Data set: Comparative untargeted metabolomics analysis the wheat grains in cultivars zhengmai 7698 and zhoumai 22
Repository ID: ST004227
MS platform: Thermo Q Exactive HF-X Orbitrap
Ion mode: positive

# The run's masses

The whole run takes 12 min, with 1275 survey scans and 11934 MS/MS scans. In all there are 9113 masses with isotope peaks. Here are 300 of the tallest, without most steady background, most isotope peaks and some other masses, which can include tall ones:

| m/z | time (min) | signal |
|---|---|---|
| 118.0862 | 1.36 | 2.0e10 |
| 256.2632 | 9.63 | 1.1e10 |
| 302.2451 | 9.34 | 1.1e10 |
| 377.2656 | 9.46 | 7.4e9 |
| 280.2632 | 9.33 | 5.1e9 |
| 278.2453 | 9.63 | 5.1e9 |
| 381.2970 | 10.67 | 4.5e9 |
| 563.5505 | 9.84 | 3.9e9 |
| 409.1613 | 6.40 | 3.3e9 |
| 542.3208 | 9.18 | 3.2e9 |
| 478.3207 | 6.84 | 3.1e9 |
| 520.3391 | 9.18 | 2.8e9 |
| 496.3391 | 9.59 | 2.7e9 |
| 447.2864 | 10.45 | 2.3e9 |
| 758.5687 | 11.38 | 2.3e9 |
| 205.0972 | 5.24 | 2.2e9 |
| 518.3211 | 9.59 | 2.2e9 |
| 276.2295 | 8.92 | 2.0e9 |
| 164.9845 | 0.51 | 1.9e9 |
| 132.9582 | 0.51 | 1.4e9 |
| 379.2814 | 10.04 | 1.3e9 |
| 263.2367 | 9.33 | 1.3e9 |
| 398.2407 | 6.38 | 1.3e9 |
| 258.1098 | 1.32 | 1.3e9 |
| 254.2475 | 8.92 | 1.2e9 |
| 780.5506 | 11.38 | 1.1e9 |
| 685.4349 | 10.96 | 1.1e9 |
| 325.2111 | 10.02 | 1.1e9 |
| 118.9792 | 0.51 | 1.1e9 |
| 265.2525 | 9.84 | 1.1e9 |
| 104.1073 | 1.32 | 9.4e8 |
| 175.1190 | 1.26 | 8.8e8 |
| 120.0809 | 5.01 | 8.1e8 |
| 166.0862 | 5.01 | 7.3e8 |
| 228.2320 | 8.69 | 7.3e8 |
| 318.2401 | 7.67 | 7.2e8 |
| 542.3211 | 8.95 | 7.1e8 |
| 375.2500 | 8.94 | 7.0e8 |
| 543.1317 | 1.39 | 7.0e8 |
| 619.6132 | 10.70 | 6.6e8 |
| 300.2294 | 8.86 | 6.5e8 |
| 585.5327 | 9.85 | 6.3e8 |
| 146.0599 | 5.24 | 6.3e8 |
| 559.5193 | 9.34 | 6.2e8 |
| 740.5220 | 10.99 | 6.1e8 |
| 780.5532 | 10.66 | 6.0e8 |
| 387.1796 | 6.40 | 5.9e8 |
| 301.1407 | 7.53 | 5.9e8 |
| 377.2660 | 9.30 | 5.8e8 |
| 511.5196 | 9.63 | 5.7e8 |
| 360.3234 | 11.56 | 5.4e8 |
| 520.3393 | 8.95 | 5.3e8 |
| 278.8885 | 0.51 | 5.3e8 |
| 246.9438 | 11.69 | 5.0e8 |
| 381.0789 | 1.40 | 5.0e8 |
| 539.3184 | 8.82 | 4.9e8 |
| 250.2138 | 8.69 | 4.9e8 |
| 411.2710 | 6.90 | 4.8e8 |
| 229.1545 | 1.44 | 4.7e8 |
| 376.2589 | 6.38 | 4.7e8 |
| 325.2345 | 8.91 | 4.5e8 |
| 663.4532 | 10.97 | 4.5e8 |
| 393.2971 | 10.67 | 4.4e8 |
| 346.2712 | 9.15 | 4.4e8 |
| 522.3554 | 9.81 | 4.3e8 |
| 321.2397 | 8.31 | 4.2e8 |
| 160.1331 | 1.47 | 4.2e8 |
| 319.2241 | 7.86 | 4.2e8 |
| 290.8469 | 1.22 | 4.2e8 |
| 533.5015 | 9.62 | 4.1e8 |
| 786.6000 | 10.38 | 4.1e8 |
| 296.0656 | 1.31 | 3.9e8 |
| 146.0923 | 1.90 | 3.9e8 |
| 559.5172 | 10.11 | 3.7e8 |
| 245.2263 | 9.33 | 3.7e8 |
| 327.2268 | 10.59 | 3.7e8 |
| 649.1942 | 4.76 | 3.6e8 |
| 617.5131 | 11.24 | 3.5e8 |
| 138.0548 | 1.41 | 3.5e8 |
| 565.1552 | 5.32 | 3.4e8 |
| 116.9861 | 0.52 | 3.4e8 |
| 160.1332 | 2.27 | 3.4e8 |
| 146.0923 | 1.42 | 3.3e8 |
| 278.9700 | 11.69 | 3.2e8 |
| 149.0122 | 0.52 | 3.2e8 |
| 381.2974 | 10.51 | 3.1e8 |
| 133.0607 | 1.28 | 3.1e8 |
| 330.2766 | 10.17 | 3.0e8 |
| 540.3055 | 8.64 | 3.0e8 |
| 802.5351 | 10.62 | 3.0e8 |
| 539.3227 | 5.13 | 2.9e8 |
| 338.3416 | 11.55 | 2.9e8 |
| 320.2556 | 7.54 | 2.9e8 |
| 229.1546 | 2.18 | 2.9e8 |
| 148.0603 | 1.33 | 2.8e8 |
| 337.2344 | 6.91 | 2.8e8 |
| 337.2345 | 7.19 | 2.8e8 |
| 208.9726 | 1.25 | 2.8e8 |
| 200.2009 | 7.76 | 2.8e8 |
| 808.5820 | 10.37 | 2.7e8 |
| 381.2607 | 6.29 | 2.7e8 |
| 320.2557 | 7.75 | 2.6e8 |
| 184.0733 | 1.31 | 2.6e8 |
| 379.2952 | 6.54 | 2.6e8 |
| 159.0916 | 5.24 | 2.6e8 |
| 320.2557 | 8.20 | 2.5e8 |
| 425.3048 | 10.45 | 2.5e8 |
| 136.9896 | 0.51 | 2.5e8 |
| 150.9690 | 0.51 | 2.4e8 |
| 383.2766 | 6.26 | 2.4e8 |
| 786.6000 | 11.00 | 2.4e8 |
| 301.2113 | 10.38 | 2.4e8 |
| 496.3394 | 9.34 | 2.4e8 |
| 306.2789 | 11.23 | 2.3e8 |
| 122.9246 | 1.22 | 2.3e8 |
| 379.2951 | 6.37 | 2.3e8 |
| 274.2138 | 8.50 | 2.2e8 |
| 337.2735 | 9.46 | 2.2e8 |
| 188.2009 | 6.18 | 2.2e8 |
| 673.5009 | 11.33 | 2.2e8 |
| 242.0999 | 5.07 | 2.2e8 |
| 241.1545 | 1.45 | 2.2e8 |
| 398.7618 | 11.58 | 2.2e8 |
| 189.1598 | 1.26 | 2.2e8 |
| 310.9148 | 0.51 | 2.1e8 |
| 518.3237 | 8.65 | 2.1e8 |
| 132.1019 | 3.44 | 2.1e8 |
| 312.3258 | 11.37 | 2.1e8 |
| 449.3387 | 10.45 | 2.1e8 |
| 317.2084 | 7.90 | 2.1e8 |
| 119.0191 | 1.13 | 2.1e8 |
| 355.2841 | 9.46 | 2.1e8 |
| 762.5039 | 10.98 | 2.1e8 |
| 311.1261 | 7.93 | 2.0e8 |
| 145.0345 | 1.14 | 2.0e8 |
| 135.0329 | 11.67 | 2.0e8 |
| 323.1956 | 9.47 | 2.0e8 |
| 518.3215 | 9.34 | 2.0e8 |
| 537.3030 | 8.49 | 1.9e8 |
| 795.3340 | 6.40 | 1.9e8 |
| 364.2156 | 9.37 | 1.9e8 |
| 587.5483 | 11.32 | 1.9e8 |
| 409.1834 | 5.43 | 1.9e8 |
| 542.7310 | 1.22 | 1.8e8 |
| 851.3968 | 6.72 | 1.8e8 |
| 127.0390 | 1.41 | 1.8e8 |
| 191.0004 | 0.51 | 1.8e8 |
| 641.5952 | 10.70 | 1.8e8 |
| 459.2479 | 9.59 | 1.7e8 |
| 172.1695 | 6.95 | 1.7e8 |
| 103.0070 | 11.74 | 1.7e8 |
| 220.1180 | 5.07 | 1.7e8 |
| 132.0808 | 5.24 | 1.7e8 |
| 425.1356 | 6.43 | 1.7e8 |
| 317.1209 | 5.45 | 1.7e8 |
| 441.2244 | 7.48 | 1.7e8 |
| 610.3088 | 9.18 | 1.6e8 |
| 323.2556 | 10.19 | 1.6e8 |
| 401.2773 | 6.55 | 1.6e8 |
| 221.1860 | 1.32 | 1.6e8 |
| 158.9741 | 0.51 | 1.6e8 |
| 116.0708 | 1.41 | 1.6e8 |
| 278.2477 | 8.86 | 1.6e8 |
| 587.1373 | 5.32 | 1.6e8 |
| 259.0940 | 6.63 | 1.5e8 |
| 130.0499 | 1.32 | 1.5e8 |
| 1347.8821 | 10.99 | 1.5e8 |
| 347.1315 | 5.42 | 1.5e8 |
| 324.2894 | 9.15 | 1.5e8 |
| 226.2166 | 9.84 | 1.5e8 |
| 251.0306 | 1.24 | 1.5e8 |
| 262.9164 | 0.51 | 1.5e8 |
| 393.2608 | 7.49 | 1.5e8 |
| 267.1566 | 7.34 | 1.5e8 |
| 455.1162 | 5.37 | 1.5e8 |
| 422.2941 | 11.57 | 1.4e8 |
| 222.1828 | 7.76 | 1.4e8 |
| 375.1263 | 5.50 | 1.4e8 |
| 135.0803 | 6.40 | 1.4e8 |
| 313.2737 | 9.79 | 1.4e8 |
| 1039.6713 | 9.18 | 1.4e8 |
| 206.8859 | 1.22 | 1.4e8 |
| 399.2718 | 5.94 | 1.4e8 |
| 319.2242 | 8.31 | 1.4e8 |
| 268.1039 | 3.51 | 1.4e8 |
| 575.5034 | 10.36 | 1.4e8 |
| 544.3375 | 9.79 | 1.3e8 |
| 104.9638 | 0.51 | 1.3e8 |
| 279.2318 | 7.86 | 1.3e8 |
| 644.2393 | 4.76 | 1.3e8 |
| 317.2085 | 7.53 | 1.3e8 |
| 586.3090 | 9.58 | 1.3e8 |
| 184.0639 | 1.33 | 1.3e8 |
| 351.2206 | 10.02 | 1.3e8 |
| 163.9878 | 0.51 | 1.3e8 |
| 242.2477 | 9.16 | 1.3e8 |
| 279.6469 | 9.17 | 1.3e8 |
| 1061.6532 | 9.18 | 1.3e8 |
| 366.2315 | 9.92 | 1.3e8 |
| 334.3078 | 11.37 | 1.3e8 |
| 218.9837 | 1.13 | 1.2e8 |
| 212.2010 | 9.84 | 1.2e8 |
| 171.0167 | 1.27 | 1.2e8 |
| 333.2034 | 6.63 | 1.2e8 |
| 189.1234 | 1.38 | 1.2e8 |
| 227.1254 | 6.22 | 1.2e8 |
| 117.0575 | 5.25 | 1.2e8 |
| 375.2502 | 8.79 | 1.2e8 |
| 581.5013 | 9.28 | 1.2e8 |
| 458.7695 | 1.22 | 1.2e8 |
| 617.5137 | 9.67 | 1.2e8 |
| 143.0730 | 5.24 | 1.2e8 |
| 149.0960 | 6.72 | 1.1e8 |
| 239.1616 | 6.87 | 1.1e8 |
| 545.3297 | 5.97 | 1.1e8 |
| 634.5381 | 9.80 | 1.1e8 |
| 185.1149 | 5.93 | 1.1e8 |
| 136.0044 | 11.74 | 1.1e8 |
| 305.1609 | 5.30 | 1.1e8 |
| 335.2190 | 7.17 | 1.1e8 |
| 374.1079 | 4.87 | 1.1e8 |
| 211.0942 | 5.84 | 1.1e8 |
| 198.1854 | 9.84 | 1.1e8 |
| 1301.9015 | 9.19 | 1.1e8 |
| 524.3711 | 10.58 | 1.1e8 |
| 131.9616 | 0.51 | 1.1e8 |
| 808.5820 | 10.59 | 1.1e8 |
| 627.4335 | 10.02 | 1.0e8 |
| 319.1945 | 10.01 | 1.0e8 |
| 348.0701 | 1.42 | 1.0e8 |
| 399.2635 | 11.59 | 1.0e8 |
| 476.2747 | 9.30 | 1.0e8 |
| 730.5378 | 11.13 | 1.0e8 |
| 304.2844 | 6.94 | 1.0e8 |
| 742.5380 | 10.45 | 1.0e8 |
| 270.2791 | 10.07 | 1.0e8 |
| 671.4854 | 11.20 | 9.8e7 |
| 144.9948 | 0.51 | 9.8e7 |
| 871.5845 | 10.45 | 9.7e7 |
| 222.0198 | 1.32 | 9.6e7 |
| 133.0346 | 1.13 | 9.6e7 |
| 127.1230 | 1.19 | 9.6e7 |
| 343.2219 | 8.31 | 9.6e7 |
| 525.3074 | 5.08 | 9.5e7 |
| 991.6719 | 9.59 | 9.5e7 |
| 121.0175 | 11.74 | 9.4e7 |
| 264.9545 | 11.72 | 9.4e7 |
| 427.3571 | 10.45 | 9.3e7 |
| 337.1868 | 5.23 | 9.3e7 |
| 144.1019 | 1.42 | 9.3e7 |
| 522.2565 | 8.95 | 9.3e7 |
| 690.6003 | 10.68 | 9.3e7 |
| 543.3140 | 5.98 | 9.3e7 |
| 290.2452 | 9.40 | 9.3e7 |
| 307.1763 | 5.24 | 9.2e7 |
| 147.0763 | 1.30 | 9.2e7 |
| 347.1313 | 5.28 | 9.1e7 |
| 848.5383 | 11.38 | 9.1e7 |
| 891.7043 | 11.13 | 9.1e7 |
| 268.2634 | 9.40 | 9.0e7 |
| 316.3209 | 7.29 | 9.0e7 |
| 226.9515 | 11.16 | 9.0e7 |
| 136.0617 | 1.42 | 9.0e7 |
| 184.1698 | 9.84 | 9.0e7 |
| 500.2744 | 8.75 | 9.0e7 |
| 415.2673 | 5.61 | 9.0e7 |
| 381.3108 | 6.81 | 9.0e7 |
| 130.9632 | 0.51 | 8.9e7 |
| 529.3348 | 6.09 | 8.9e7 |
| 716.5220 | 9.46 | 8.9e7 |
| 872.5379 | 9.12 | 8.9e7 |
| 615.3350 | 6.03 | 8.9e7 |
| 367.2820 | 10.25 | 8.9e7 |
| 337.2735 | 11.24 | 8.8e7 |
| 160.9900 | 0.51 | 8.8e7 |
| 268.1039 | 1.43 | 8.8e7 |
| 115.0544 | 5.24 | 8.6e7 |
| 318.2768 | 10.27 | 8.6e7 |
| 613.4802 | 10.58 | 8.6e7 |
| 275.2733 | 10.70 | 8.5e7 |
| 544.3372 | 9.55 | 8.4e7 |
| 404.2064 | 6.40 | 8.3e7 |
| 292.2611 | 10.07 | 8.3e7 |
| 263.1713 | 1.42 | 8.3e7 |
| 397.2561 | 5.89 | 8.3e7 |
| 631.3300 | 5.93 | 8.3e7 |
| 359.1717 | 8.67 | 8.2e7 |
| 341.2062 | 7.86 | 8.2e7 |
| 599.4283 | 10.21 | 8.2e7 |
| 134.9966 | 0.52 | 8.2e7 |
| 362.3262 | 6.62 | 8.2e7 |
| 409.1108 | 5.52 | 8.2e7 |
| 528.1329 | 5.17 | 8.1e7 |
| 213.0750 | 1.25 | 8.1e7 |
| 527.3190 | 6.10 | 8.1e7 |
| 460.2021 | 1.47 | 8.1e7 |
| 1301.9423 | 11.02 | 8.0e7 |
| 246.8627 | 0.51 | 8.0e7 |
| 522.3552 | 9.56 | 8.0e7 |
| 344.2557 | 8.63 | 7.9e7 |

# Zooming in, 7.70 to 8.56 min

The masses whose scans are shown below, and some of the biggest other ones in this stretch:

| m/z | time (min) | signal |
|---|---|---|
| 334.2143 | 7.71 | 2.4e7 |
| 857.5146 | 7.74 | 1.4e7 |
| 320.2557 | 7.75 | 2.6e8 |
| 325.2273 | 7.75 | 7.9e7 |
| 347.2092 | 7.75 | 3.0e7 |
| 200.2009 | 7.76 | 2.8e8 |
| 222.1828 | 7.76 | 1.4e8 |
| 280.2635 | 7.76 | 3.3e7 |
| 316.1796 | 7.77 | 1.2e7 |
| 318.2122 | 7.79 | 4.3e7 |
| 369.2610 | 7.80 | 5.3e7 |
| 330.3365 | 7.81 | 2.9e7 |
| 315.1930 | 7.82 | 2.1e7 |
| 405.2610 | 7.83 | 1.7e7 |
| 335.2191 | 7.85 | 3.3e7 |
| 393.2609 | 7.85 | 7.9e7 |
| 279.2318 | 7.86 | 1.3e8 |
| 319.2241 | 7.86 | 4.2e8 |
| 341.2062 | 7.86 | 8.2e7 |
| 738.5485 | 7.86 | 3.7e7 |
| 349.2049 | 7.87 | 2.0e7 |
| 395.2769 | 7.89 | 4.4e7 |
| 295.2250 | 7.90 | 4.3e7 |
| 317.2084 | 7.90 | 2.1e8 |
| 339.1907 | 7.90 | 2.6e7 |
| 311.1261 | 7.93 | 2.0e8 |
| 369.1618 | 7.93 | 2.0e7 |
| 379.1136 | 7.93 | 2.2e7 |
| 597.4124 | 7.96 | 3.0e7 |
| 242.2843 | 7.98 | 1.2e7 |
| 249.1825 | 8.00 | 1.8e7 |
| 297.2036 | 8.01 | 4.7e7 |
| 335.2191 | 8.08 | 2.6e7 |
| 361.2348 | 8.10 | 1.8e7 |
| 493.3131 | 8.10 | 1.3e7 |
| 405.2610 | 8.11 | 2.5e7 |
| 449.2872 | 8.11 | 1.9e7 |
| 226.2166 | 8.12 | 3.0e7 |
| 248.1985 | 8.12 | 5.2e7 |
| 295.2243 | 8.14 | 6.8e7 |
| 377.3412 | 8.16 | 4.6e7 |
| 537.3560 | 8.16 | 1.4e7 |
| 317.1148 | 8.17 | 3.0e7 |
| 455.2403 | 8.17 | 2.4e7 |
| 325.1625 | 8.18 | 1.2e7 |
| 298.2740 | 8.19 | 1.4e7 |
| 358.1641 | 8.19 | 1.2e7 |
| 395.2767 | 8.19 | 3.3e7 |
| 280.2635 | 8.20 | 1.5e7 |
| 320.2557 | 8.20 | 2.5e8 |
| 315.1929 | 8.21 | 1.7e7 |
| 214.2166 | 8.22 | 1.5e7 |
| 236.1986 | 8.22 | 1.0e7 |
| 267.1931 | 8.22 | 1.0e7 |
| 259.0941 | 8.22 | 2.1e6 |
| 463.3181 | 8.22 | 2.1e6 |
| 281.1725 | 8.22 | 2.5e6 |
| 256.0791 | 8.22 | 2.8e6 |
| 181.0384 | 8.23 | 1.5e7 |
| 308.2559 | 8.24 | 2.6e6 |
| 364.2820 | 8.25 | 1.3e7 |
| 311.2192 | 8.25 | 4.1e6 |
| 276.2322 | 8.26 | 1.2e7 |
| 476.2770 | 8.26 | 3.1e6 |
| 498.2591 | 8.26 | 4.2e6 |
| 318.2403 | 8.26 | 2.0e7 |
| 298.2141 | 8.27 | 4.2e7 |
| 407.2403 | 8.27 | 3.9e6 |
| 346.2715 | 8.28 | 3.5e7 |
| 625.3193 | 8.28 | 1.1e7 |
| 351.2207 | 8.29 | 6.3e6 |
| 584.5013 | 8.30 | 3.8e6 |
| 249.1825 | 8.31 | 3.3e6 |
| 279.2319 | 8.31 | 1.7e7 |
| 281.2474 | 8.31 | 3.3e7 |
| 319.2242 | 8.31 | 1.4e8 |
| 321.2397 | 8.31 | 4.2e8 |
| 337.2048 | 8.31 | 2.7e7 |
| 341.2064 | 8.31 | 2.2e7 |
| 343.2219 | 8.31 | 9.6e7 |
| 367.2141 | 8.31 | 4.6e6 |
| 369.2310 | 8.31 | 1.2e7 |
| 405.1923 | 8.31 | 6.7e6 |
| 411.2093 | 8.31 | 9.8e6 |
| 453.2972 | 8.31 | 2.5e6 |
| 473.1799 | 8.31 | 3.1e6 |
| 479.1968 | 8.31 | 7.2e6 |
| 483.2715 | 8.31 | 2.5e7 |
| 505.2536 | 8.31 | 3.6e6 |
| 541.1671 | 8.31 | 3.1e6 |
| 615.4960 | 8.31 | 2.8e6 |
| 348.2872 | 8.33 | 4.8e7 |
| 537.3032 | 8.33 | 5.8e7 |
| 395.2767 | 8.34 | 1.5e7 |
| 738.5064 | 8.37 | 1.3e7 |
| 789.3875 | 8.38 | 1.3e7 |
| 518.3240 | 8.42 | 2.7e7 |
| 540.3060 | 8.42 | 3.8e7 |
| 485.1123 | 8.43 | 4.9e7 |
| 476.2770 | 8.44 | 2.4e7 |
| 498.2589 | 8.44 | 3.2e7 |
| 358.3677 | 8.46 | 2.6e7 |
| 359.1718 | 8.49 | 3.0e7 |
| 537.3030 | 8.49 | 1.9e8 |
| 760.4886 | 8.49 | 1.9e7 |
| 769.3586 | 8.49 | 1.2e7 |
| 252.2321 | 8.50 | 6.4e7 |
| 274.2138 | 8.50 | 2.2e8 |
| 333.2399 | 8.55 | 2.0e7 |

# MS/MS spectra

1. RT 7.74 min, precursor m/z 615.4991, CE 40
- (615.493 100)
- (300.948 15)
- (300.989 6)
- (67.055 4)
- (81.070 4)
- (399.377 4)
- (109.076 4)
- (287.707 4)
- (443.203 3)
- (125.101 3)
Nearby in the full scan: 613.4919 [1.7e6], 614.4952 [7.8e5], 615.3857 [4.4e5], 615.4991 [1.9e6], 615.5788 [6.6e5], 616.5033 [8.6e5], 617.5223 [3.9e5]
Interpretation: Small ions: 109.076 C6H9N2+, 81.070 C6H9+, 67.055 C5H7+.

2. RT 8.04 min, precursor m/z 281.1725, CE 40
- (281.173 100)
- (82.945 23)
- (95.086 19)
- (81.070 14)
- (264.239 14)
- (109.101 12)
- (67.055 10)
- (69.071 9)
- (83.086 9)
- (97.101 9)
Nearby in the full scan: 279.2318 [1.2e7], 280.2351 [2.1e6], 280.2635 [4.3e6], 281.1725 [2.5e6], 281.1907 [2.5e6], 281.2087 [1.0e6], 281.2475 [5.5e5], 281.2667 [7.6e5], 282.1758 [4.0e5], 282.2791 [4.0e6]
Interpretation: Tentative composition C14H26NaO4+. A better scan would help confirm this. Confidence 0.87. The spectrum may be mixed.
Fragment ions:
  m/z 67.055 C5H7+
  m/z 69.071 C5H9+
  m/z 81.070 C6H9+
  m/z 83.086 C6H11+ (C8H15NaO4 lost)
  m/z 95.086 C7H11+ (C7H15NaO4 lost)
  m/z 97.101 C7H13+ (C7H13NaO4 lost)
  m/z 109.101 C8H13+ (C6H13NaO4 lost)
  m/z 281.173 precursor
Chance of each structure for C14H26O4 [M+Na]+:
  Tetradecanedioic acid, O=C(O)CCCCCCCCCCCCC(=O)O, p=0.12
  none of these, p=0.88

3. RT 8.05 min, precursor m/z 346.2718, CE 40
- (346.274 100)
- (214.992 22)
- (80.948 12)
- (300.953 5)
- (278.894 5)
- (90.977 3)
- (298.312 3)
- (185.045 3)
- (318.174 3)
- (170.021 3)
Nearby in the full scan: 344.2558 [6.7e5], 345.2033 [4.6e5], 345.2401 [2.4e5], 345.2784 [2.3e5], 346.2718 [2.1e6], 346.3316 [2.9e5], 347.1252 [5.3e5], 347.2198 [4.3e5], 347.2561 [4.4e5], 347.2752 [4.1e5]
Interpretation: The ion is C20H37NNaO2+. Another ion of the same compound would help confirm this.

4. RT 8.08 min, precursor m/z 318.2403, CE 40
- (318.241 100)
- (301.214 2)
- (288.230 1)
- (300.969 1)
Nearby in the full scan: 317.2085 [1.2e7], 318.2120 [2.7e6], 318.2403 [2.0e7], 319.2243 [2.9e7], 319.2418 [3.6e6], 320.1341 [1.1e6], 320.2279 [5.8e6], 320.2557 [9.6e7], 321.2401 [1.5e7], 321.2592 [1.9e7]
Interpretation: Tentative composition C18H33NNaO2+. Confidence 0.62.
Fragment ions:
  m/z 288.230 C17H31NNaO+ (CH2O lost)
  m/z 301.214 C18H30NaO2+ (NH3 lost)
  m/z 318.241 precursor

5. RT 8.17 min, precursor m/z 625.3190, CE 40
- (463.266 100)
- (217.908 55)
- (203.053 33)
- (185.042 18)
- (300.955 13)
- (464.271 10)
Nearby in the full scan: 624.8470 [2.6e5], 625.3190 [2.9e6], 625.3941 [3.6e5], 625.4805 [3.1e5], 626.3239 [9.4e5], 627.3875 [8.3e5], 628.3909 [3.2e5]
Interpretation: The ion is C30H50NaO12+. A better scan would help confirm this.

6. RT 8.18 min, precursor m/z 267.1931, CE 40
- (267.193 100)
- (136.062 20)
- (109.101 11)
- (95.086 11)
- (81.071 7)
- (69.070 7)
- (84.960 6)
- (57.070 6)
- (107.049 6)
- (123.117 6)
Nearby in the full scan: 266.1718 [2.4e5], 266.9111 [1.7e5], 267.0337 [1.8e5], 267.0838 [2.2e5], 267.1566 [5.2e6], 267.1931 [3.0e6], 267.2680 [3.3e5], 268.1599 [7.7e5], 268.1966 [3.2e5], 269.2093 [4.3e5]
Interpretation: Small ions: 136.062 C5H6N5+, 69.070 C5H9+, 57.070 C4H9+. Possible markers: 136.062 (protonated adenine). Formula candidates: C12H23N6O+, score 0.42. The spectrum may be mixed.

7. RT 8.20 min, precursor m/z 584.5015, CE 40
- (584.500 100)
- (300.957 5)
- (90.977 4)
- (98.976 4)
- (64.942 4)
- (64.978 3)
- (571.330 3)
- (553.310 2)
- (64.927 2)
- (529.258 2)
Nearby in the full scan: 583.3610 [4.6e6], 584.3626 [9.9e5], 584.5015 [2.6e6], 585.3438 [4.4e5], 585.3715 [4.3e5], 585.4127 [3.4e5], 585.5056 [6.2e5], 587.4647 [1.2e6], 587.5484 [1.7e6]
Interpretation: Likely inorganic or metal-containing ion. Confidence 0.65.

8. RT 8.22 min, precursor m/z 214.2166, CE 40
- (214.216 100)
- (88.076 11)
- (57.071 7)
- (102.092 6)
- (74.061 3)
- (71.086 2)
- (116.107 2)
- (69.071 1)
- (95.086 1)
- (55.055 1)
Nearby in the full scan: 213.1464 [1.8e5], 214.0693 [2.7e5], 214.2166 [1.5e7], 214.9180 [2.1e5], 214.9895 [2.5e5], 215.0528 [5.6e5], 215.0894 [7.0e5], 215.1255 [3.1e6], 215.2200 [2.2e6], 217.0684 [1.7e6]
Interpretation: Tentatively Tridecanamide, CCCCCCCCCCCCC(N)=O or a related isomer (C13H27NO, [M+H]+). Confidence 0.67. Class: Fatty Acyls.
Fragment ions:
  m/z 55.055 C4H7+ (C9H21NO lost)
  m/z 57.071 C4H9+ (C9H19NO lost)
  m/z 69.071 C5H9+ (C8H19NO lost)
  m/z 71.086 C5H11+ (C8H17NO lost)
  m/z 74.061 C3H8NO+ (C10H20 lost)
  m/z 88.076 C4H10NO+ (C9H18 lost)
  m/z 95.086 C7H11+
  m/z 102.092 C5H12NO+ (C8H16 lost)
  m/z 116.107 C6H14NO+ (C7H14 lost)
  m/z 214.216 precursor

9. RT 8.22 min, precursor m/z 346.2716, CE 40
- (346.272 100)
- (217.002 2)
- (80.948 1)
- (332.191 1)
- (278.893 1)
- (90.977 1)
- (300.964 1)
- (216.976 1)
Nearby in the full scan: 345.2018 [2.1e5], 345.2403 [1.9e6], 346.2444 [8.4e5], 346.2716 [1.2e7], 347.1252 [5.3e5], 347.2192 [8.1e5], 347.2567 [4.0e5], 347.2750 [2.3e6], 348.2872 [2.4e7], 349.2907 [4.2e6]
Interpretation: The ion is C20H37NNaO2+. Another ion of the same compound would help confirm this.

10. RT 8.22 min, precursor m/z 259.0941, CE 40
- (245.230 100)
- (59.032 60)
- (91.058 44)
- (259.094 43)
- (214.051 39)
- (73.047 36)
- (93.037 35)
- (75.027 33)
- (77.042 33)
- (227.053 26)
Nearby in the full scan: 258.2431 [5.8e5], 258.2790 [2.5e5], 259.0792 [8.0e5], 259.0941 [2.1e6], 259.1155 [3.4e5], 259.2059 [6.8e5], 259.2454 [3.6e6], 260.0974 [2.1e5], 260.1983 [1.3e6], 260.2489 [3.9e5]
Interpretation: Unassigned. The spectrum may be mixed.

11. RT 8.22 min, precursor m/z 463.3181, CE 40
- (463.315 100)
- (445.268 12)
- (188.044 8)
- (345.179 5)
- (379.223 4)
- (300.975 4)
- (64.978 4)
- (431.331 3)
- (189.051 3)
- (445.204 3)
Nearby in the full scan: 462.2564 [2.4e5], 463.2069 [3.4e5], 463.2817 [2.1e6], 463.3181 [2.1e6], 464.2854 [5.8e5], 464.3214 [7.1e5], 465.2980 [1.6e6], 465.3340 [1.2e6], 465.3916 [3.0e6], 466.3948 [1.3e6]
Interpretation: No confident match or formula. The spectrum may be mixed.

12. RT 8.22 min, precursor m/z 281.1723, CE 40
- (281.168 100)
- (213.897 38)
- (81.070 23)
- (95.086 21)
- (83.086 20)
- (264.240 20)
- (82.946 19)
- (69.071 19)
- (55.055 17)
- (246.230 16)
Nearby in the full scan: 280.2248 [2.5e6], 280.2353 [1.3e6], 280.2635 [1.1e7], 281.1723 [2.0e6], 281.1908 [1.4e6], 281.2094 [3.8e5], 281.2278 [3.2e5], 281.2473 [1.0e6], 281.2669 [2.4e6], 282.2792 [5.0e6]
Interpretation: Small ions: 95.086 C7H11+, 83.086 C6H11+, 81.070 C6H9+, 69.071 C5H9+. The spectrum may be mixed.

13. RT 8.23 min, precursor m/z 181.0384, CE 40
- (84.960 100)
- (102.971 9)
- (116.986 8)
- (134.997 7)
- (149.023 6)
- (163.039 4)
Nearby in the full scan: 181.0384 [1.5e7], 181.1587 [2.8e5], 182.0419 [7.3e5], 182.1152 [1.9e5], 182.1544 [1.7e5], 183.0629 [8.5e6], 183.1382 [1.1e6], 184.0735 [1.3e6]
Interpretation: Likely inorganic or metal-containing ion. Confidence 0.80.

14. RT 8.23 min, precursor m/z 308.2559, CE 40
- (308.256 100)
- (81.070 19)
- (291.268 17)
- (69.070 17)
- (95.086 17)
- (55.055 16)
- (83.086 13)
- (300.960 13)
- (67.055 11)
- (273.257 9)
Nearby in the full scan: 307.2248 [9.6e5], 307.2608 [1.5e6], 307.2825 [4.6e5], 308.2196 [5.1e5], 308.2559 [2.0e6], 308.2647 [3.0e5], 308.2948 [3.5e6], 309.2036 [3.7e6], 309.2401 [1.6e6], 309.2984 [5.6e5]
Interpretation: Small ions: 95.086 C7H11+, 83.086 C6H11+, 81.070 C6H9+, 69.070 C5H9+, 67.055 C5H7+, 55.055 C4H7+. The spectrum may be mixed.

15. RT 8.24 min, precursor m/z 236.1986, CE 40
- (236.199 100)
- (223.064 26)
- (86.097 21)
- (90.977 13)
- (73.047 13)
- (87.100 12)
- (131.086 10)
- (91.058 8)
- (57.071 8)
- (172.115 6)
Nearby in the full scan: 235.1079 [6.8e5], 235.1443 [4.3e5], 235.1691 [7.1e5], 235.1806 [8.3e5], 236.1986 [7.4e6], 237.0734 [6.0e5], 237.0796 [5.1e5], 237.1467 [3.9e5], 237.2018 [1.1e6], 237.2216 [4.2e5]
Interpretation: Appears at about the same time as scan 8, and together they fit one molecule, C13H27NO, as [M+H]+ there and [M+Na]+ here. That would make the ion C13H27NNaO+.

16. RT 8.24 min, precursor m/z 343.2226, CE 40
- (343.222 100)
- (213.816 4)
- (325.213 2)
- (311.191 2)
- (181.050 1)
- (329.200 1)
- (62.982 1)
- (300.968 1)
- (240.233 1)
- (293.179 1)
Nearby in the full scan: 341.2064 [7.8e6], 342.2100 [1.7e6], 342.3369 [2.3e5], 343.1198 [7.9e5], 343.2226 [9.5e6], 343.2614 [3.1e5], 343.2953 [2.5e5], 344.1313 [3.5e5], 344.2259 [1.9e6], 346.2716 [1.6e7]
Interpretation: Tentative composition C17H31N2O5+. The call may need more than this one scan.

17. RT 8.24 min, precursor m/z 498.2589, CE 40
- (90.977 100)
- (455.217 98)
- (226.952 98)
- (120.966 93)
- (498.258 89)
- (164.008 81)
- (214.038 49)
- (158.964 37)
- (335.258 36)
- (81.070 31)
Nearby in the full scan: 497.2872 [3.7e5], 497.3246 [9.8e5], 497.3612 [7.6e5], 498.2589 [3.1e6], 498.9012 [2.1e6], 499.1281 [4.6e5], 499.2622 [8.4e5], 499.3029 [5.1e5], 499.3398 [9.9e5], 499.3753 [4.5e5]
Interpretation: The ion is C23H42NNaO7P+. Confidence 0.99. Class: Glycerophospholipids.
Fragment ions:
  m/z 81.070 C6H9+
  m/z 164.008 C2H8NNaO4P+
  m/z 335.258 C21H35O3+ (C2H7NNaO4P lost)
  m/z 455.217 C21H37NaO7P+ (C2H5N lost)
  m/z 498.258 precursor

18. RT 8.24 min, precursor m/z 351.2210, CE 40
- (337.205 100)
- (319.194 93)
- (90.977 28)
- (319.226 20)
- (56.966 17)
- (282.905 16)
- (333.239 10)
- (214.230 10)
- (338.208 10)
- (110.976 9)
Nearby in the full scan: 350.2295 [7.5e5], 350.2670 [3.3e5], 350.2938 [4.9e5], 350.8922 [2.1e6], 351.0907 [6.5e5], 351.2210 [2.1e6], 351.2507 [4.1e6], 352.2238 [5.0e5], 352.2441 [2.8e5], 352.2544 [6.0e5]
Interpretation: Formula candidates: C17H35O5S+, score 0.12. The spectrum may be mixed.

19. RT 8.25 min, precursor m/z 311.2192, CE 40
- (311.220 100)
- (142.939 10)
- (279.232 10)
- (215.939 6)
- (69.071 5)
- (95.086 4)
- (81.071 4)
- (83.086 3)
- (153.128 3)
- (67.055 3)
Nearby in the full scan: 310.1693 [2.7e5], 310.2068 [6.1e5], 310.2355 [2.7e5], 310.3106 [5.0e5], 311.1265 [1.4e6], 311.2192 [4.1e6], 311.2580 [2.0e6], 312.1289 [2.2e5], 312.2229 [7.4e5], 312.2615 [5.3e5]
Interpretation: Tentative composition C16H32NaO4+. The call may need more than this one scan. Confidence 0.64.
Fragment ions:
  m/z 67.055 C5H7+
  m/z 69.071 C5H9+
  m/z 81.071 C6H9+
  m/z 83.086 C6H11+
  m/z 95.086 C7H11+
  m/z 153.128 C10H17O+
  m/z 311.220 precursor

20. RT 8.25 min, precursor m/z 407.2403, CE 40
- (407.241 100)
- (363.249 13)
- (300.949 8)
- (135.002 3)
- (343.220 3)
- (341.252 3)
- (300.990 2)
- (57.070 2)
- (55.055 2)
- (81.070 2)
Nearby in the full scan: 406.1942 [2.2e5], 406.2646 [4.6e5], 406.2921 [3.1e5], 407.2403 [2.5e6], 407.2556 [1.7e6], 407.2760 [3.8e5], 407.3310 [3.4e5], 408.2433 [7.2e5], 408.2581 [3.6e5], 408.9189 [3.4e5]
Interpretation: Small ions: 81.070 C6H9+, 57.070 C4H9+, 55.055 C4H7+. The spectrum may be mixed.

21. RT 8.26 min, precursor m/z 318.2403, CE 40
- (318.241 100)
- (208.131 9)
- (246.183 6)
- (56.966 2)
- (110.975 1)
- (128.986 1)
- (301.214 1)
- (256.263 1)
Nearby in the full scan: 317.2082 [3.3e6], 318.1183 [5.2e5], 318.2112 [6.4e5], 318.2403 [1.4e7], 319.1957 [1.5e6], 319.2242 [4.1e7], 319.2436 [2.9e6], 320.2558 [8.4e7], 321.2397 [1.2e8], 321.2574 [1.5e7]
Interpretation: Formula candidates: C18H33NNaO2+, score 0.10.

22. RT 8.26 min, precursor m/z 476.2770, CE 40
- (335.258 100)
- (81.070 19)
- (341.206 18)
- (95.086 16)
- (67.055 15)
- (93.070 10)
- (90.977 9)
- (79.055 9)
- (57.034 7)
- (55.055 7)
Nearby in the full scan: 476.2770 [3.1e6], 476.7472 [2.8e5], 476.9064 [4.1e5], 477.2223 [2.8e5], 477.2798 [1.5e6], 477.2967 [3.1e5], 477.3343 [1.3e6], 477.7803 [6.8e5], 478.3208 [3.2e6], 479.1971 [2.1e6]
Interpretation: Level 3: LPE 18:3 | C23H42NO7P | [M+H]+. The chain is known only by its carbons and double bonds.
Fragment ions:
  m/z 55.055 C4H7+
  m/z 57.034 C3H5O+
  m/z 67.055 C5H7+
  m/z 79.055 C6H7+
  m/z 81.070 C6H9+
  m/z 93.070 C7H9+
  m/z 95.086 C7H11+
  m/z 335.258 C21H35O3+ (C2H8NO4P lost)

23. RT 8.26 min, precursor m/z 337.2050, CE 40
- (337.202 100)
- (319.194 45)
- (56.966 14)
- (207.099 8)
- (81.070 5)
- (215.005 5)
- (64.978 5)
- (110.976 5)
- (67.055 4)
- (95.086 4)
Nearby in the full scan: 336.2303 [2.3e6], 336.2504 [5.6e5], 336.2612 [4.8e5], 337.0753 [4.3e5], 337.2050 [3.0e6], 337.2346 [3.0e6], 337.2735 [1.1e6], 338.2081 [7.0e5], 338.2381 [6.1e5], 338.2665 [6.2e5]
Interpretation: Small ions: 95.086 C7H11+, 81.070 C6H9+, 67.055 C5H7+. The spectrum may be mixed.

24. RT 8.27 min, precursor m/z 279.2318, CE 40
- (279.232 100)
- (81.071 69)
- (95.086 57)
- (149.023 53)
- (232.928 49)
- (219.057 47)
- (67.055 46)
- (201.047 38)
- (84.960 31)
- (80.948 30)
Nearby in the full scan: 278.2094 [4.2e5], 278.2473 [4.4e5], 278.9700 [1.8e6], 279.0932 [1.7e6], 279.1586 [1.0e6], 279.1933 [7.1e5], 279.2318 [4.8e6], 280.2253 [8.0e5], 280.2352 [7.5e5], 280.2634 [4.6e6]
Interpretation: Tentatively the lipid FA 18:2;O (C18H32O3, [M+H-H2O]+). Confidence 0.51. The spectrum may be mixed.
Fragment ions:
  m/z 67.055 C5H7+
  m/z 81.071 C6H9+ (C12H22O2 lost)
  m/z 95.086 C7H11+ (C11H20O2 lost)
  m/z 279.232 precursor

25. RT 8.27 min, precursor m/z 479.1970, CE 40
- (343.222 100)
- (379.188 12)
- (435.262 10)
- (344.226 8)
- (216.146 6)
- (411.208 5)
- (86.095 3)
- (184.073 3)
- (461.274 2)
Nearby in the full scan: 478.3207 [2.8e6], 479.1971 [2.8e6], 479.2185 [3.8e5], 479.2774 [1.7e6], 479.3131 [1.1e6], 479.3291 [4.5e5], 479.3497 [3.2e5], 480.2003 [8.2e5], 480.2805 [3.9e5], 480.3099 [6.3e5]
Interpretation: No confident match or formula. The spectrum may be mixed.

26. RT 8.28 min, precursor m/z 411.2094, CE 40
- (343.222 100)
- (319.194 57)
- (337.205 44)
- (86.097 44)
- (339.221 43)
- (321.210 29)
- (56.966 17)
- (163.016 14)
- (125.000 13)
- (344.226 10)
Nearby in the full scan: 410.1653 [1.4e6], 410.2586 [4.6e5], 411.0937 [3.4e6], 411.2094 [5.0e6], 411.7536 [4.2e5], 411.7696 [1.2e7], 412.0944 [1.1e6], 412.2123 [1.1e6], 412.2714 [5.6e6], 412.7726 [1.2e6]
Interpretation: Small ions: 86.097 C5H12N+. Formula candidates: C24H31N2O2S+, score 0.31. The spectrum may be mixed.

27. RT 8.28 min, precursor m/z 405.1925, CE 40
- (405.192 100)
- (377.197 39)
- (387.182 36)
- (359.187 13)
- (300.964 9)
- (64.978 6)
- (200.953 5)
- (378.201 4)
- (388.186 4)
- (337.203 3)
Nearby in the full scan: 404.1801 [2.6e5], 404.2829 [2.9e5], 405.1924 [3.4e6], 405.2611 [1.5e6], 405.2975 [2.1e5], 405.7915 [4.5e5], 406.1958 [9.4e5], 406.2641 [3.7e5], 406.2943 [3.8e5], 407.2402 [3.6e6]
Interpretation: Precursor loses CH2O2 to 359.187. Formula candidates: C23H25N4O3+, score 0.67. The first would be C23H24N4O3 as [M+H]+. Assuming C23H25N4O3+: fragment formulas: 387.182 C23H23N4O2+, 377.197 C22H25N4O2+, 359.187 C22H23N4O+.

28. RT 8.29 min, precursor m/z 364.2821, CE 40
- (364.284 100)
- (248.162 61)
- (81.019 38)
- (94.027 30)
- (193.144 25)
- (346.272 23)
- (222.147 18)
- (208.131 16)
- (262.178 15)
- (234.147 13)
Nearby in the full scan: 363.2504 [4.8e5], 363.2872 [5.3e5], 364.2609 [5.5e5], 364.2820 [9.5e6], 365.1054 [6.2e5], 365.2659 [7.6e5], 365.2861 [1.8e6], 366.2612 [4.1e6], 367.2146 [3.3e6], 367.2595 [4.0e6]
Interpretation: Precursor loses H2O to 346.272. Formula candidates: C20H39NNaO3+, score 0.19.

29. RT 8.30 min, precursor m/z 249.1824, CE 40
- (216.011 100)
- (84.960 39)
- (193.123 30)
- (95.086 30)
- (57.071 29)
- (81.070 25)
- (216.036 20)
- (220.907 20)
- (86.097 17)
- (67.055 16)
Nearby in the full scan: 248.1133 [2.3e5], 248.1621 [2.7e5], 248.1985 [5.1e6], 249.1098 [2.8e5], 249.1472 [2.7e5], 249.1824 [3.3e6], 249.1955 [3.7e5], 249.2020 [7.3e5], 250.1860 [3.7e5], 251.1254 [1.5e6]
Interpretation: Small ions: 95.086 C7H11+, 86.097 C5H12N+, 81.070 C6H9+, 67.055 C5H7+, 57.071 C4H9+. Possible markers: 86.097 (leucine or isoleucine immonium).

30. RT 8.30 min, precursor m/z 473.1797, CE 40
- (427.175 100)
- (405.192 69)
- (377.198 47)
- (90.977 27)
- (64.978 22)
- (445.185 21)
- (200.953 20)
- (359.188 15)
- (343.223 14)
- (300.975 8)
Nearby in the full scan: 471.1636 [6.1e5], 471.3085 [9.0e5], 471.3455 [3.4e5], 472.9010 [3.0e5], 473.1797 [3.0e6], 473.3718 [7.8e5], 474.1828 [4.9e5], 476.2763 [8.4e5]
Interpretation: Precursor loses CO to 445.185, CH2O2 to 427.175.

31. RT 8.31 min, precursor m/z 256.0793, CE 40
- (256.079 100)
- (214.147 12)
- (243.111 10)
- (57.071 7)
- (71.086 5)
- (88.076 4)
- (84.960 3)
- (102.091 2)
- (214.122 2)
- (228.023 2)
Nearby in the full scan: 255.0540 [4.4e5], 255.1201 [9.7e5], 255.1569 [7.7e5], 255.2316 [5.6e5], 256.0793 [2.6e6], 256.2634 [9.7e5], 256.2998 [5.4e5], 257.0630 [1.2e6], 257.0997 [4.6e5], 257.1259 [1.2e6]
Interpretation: Small ions: 102.091 C5H12NO+, 88.076 C4H10NO+, 71.086 C5H11+.

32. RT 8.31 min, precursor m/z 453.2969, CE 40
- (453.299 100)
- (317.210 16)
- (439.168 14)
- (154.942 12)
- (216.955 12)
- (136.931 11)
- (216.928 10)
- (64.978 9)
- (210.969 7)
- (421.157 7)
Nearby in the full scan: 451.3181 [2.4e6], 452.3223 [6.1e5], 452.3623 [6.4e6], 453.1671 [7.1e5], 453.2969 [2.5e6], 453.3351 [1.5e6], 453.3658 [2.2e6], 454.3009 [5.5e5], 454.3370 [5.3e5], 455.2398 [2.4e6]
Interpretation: No annotation. The spectrum may be mixed.

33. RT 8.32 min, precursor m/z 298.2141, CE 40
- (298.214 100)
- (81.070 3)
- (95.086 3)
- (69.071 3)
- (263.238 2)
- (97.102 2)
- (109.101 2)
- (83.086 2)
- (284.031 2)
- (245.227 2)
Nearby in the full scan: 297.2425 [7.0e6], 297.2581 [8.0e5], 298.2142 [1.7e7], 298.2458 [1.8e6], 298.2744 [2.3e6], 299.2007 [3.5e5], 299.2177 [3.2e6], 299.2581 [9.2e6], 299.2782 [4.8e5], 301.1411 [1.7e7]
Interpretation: C18H29NNaO+; most likely C18H29NO as [M+Na]+. No structure assigned. Another ion of the same compound would help confirm this. Confidence 0.81.
Fragment ions:
  m/z 69.071 C5H9+
  m/z 81.070 C6H9+
  m/z 83.086 C6H11+
  m/z 95.086 C7H11+
  m/z 97.102 C7H13+
  m/z 109.101 C8H13+ (C10H16NNaO lost)
  m/z 245.227 C18H29+ (NNaO lost)
  m/z 298.214 precursor

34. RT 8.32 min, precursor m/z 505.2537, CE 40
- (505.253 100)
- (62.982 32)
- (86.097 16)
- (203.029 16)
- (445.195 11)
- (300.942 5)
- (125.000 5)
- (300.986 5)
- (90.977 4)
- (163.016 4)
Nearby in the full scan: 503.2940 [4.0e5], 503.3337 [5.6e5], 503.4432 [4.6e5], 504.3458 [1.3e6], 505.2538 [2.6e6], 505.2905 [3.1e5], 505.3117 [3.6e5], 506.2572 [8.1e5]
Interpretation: Small ions: 86.097 C5H12N+.

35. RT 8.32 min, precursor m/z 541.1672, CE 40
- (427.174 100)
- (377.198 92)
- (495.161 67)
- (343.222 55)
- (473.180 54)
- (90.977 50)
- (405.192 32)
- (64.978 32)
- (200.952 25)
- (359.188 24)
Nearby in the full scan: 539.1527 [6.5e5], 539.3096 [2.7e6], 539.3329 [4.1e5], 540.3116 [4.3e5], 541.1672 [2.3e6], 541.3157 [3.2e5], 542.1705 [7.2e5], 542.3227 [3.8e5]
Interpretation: Formula candidates: C24H33N2O8S2+, score 0.27.

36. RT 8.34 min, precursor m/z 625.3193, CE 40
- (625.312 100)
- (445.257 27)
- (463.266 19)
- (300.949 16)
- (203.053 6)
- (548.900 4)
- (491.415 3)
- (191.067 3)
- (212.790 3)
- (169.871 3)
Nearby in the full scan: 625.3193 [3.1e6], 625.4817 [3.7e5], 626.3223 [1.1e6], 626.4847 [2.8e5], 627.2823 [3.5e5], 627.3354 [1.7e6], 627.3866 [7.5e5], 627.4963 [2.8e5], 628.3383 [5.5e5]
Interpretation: Precursor loses C6H10O5 to 463.266, C6H12O6 to 445.257.

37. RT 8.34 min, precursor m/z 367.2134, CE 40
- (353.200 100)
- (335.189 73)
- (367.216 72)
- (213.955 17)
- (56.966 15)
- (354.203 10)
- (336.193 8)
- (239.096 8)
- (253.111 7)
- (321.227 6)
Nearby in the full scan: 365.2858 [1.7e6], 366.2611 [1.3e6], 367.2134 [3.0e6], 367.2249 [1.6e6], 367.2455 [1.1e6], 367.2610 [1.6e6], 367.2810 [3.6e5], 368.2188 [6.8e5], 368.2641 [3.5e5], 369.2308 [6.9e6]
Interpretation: Unknown. The spectrum may be mixed.

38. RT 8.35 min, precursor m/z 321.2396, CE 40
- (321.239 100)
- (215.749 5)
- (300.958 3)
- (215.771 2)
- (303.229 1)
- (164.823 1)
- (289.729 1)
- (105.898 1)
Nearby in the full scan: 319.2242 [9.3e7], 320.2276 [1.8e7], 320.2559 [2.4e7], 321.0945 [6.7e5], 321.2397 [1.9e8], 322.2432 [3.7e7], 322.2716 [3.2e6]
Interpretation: The ion is C18H34NaO3+. Another ion of the same compound would help confirm this.

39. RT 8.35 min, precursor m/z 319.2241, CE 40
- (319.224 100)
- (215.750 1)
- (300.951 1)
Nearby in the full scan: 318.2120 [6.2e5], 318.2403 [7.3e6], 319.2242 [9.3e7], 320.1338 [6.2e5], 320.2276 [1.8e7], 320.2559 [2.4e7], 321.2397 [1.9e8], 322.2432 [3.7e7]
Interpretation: The ion is C18H32NaO3+. Another ion of the same compound would help confirm this.

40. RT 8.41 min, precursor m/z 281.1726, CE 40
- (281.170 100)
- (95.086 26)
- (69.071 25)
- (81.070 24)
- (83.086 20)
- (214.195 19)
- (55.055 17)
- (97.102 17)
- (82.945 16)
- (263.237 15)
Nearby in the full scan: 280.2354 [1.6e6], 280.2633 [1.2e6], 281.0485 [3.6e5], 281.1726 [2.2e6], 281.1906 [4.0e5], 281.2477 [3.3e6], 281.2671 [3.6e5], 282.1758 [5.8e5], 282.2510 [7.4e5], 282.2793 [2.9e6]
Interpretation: Small ions: 97.102 C7H13+, 95.086 C7H11+, 83.086 C6H11+, 81.070 C6H9+, 69.071 C5H9+, 55.055 C4H7+. The spectrum may be mixed.

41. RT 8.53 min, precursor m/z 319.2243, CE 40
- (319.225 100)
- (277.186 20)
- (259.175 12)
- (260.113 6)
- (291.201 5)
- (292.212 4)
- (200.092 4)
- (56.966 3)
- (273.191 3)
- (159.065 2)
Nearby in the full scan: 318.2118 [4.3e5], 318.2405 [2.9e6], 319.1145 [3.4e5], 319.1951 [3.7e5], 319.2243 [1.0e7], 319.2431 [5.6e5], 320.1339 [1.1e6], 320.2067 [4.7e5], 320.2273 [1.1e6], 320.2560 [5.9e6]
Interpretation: The ion is C18H32NaO3+. Possibly formed in the source.

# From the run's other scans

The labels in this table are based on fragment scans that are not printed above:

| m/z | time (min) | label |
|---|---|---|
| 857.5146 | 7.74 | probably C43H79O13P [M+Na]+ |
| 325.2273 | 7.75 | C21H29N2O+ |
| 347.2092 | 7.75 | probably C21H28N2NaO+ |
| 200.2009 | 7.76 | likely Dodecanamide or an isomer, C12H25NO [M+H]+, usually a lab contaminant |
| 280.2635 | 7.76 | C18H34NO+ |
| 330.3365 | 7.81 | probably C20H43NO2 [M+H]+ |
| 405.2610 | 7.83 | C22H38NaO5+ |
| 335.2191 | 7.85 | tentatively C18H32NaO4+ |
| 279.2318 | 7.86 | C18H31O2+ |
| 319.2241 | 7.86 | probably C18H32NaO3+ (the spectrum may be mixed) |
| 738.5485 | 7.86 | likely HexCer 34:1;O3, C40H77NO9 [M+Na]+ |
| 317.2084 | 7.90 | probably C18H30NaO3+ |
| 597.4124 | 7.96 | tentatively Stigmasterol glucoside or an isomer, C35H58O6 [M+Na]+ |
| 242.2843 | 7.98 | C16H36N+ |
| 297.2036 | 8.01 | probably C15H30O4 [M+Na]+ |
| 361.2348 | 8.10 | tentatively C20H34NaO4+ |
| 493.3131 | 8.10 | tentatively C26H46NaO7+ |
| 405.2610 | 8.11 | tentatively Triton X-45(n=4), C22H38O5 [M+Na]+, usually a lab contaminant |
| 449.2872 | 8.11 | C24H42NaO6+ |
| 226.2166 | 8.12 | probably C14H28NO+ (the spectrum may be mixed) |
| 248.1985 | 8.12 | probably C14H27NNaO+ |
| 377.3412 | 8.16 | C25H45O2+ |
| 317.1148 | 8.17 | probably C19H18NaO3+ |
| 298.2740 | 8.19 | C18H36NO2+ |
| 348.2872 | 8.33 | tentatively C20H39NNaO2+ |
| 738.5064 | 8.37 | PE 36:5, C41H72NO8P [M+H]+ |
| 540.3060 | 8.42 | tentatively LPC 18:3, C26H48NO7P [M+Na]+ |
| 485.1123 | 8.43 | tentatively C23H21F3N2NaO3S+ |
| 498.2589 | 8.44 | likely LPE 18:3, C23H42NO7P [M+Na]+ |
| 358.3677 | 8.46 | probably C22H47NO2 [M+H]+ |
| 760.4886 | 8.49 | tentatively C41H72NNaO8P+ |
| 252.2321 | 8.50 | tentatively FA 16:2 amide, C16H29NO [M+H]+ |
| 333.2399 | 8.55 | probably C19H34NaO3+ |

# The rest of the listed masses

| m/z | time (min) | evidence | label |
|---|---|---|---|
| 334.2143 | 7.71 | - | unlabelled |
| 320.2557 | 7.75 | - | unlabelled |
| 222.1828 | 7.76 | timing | probably [M+Na]+ of the molecule that gives 200.2009 (likely Dodecanamide or an isomer), usually a lab contaminant |
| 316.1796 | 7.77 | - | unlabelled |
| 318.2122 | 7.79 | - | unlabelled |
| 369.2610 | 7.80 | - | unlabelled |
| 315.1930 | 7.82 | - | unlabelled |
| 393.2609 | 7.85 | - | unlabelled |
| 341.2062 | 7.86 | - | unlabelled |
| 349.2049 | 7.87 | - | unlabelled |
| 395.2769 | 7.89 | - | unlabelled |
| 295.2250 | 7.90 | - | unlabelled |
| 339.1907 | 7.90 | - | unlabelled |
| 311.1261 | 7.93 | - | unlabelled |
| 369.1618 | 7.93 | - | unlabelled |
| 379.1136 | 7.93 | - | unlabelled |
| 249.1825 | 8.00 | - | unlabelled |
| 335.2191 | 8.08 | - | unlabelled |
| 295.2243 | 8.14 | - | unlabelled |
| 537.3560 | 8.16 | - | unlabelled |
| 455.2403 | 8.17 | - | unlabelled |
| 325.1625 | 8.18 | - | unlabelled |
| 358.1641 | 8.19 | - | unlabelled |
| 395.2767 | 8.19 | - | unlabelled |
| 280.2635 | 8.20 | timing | probably [M+H-H2O]+ of the molecule that gives 298.2740 (C18H35NO2) |
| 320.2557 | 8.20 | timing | probably [M+Na]+ of the molecule that gives 298.2740 (C18H35NO2) |
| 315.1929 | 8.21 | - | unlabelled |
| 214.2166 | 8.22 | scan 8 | tentatively Tridecanamide or an isomer, C13H27NO [M+H]+ |
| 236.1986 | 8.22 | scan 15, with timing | probably [M+Na]+ of the molecule that gives 214.2166 (tentatively Tridecanamide or an isomer) |
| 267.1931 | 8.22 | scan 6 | unlabelled |
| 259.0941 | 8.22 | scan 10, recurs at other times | unlabelled (perhaps background, or a peak's tail) |
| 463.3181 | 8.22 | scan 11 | unlabelled |
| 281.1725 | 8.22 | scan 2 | tentatively C14H26NaO4+ (the spectrum may be mixed) |
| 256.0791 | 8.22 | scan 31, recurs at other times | unlabelled (perhaps background, or a peak's tail) |
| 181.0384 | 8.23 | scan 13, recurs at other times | probably an inorganic or metal-containing ion (perhaps background, or a peak's tail) |
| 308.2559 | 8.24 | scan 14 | unlabelled |
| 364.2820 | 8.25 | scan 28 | unlabelled |
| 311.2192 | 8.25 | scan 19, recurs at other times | tentatively C16H32NaO4+ (perhaps background, or a peak's tail) |
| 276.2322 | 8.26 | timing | probably [M+H]+ of the molecule that gives 298.2141 (C18H29NO) |
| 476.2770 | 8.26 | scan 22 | LPE 18:3, C23H42NO7P [M+H]+ |
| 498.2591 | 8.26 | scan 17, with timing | probably [M+Na]+ of the molecule that gives 476.2770 (LPE 18:3) |
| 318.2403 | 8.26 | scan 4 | tentatively C18H33NNaO2+ |
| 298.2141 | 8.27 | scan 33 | probably C18H29NO [M+Na]+ |
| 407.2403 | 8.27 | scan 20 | unlabelled |
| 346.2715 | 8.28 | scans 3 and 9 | probably C20H37NNaO2+ |
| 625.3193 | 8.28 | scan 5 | probably C30H50NaO12+ |
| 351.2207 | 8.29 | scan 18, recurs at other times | unlabelled (perhaps background, or a peak's tail) |
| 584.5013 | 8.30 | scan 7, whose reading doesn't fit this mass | unlabelled |
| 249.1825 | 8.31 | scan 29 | unlabelled |
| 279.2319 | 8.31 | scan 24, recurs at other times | tentatively FA 18:2;O, C18H32O3 [M+H-H2O]+ (the spectrum may be mixed) (perhaps background, or a peak's tail) |
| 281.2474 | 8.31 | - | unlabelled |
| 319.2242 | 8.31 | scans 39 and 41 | probably C18H32NaO3+ |
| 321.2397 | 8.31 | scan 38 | probably C18H34NaO3+ |
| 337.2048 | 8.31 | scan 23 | unlabelled |
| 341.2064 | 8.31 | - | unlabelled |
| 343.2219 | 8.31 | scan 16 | tentatively C17H31N2O5+ |
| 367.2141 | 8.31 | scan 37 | unlabelled |
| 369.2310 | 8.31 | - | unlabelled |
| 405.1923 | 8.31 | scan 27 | unlabelled |
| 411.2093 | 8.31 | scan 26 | unlabelled |
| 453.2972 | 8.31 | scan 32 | unlabelled |
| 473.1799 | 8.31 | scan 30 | unlabelled |
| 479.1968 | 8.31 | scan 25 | unlabelled |
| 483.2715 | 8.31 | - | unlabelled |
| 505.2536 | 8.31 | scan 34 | unlabelled |
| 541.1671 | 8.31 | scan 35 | unlabelled |
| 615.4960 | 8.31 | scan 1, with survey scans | probably an isotope peak of 615.1712 |
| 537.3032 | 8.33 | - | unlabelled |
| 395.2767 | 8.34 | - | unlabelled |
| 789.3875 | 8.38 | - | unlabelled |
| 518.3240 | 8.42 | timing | probably [M+H]+ of the molecule that gives 540.3060 (tentatively LPC 18:3) |
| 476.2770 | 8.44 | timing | probably [M+H]+ of the molecule that gives 498.2589 (likely LPE 18:3) |
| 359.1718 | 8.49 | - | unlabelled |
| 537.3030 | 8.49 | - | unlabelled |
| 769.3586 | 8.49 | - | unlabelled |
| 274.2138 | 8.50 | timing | probably [M+Na]+ of the molecule that gives 252.2321 (tentatively FA 16:2 amide) |

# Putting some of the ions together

- At 7.76 min, 2 masses probably come from one molecule, likely Dodecanamide or an isomer (C12H25NO), usually a lab contaminant: 200.2009 [M+H]+ and 222.1828 [M+Na]+.
- At 8.19 min, 3 masses probably come from one molecule, C18H35NO2: 298.2740 [M+H]+, 320.2557 [M+Na]+ and 280.2635 [M+H-H2O]+.
- At 8.22 min, 2 masses probably come from one molecule, tentatively Tridecanamide or an isomer (C13H27NO): 214.2166 [M+H]+ and 236.1986 [M+Na]+.
- At 8.26 min, 2 masses probably come from one molecule, LPE 18:3 (C23H42NO7P): 476.2770 [M+H]+ and 498.2591 [M+Na]+.
- At 8.27 min, 2 masses probably come from one molecule, C18H29NO: 298.2141 [M+Na]+ and 276.2322 [M+H]+.
- At 8.42 min, 2 masses probably come from one molecule, tentatively LPC 18:3 (C26H48NO7P): 540.3060 [M+Na]+ and 518.3240 [M+H]+.
- At 8.44 min, 2 masses probably come from one molecule, likely LPE 18:3 (C23H42NO7P): 498.2589 [M+Na]+ and 476.2770 [M+H]+.
- At 8.50 min, 2 masses probably come from one molecule, tentatively FA 16:2 amide (C16H29NO): 252.2321 [M+H]+ and 274.2138 [M+Na]+.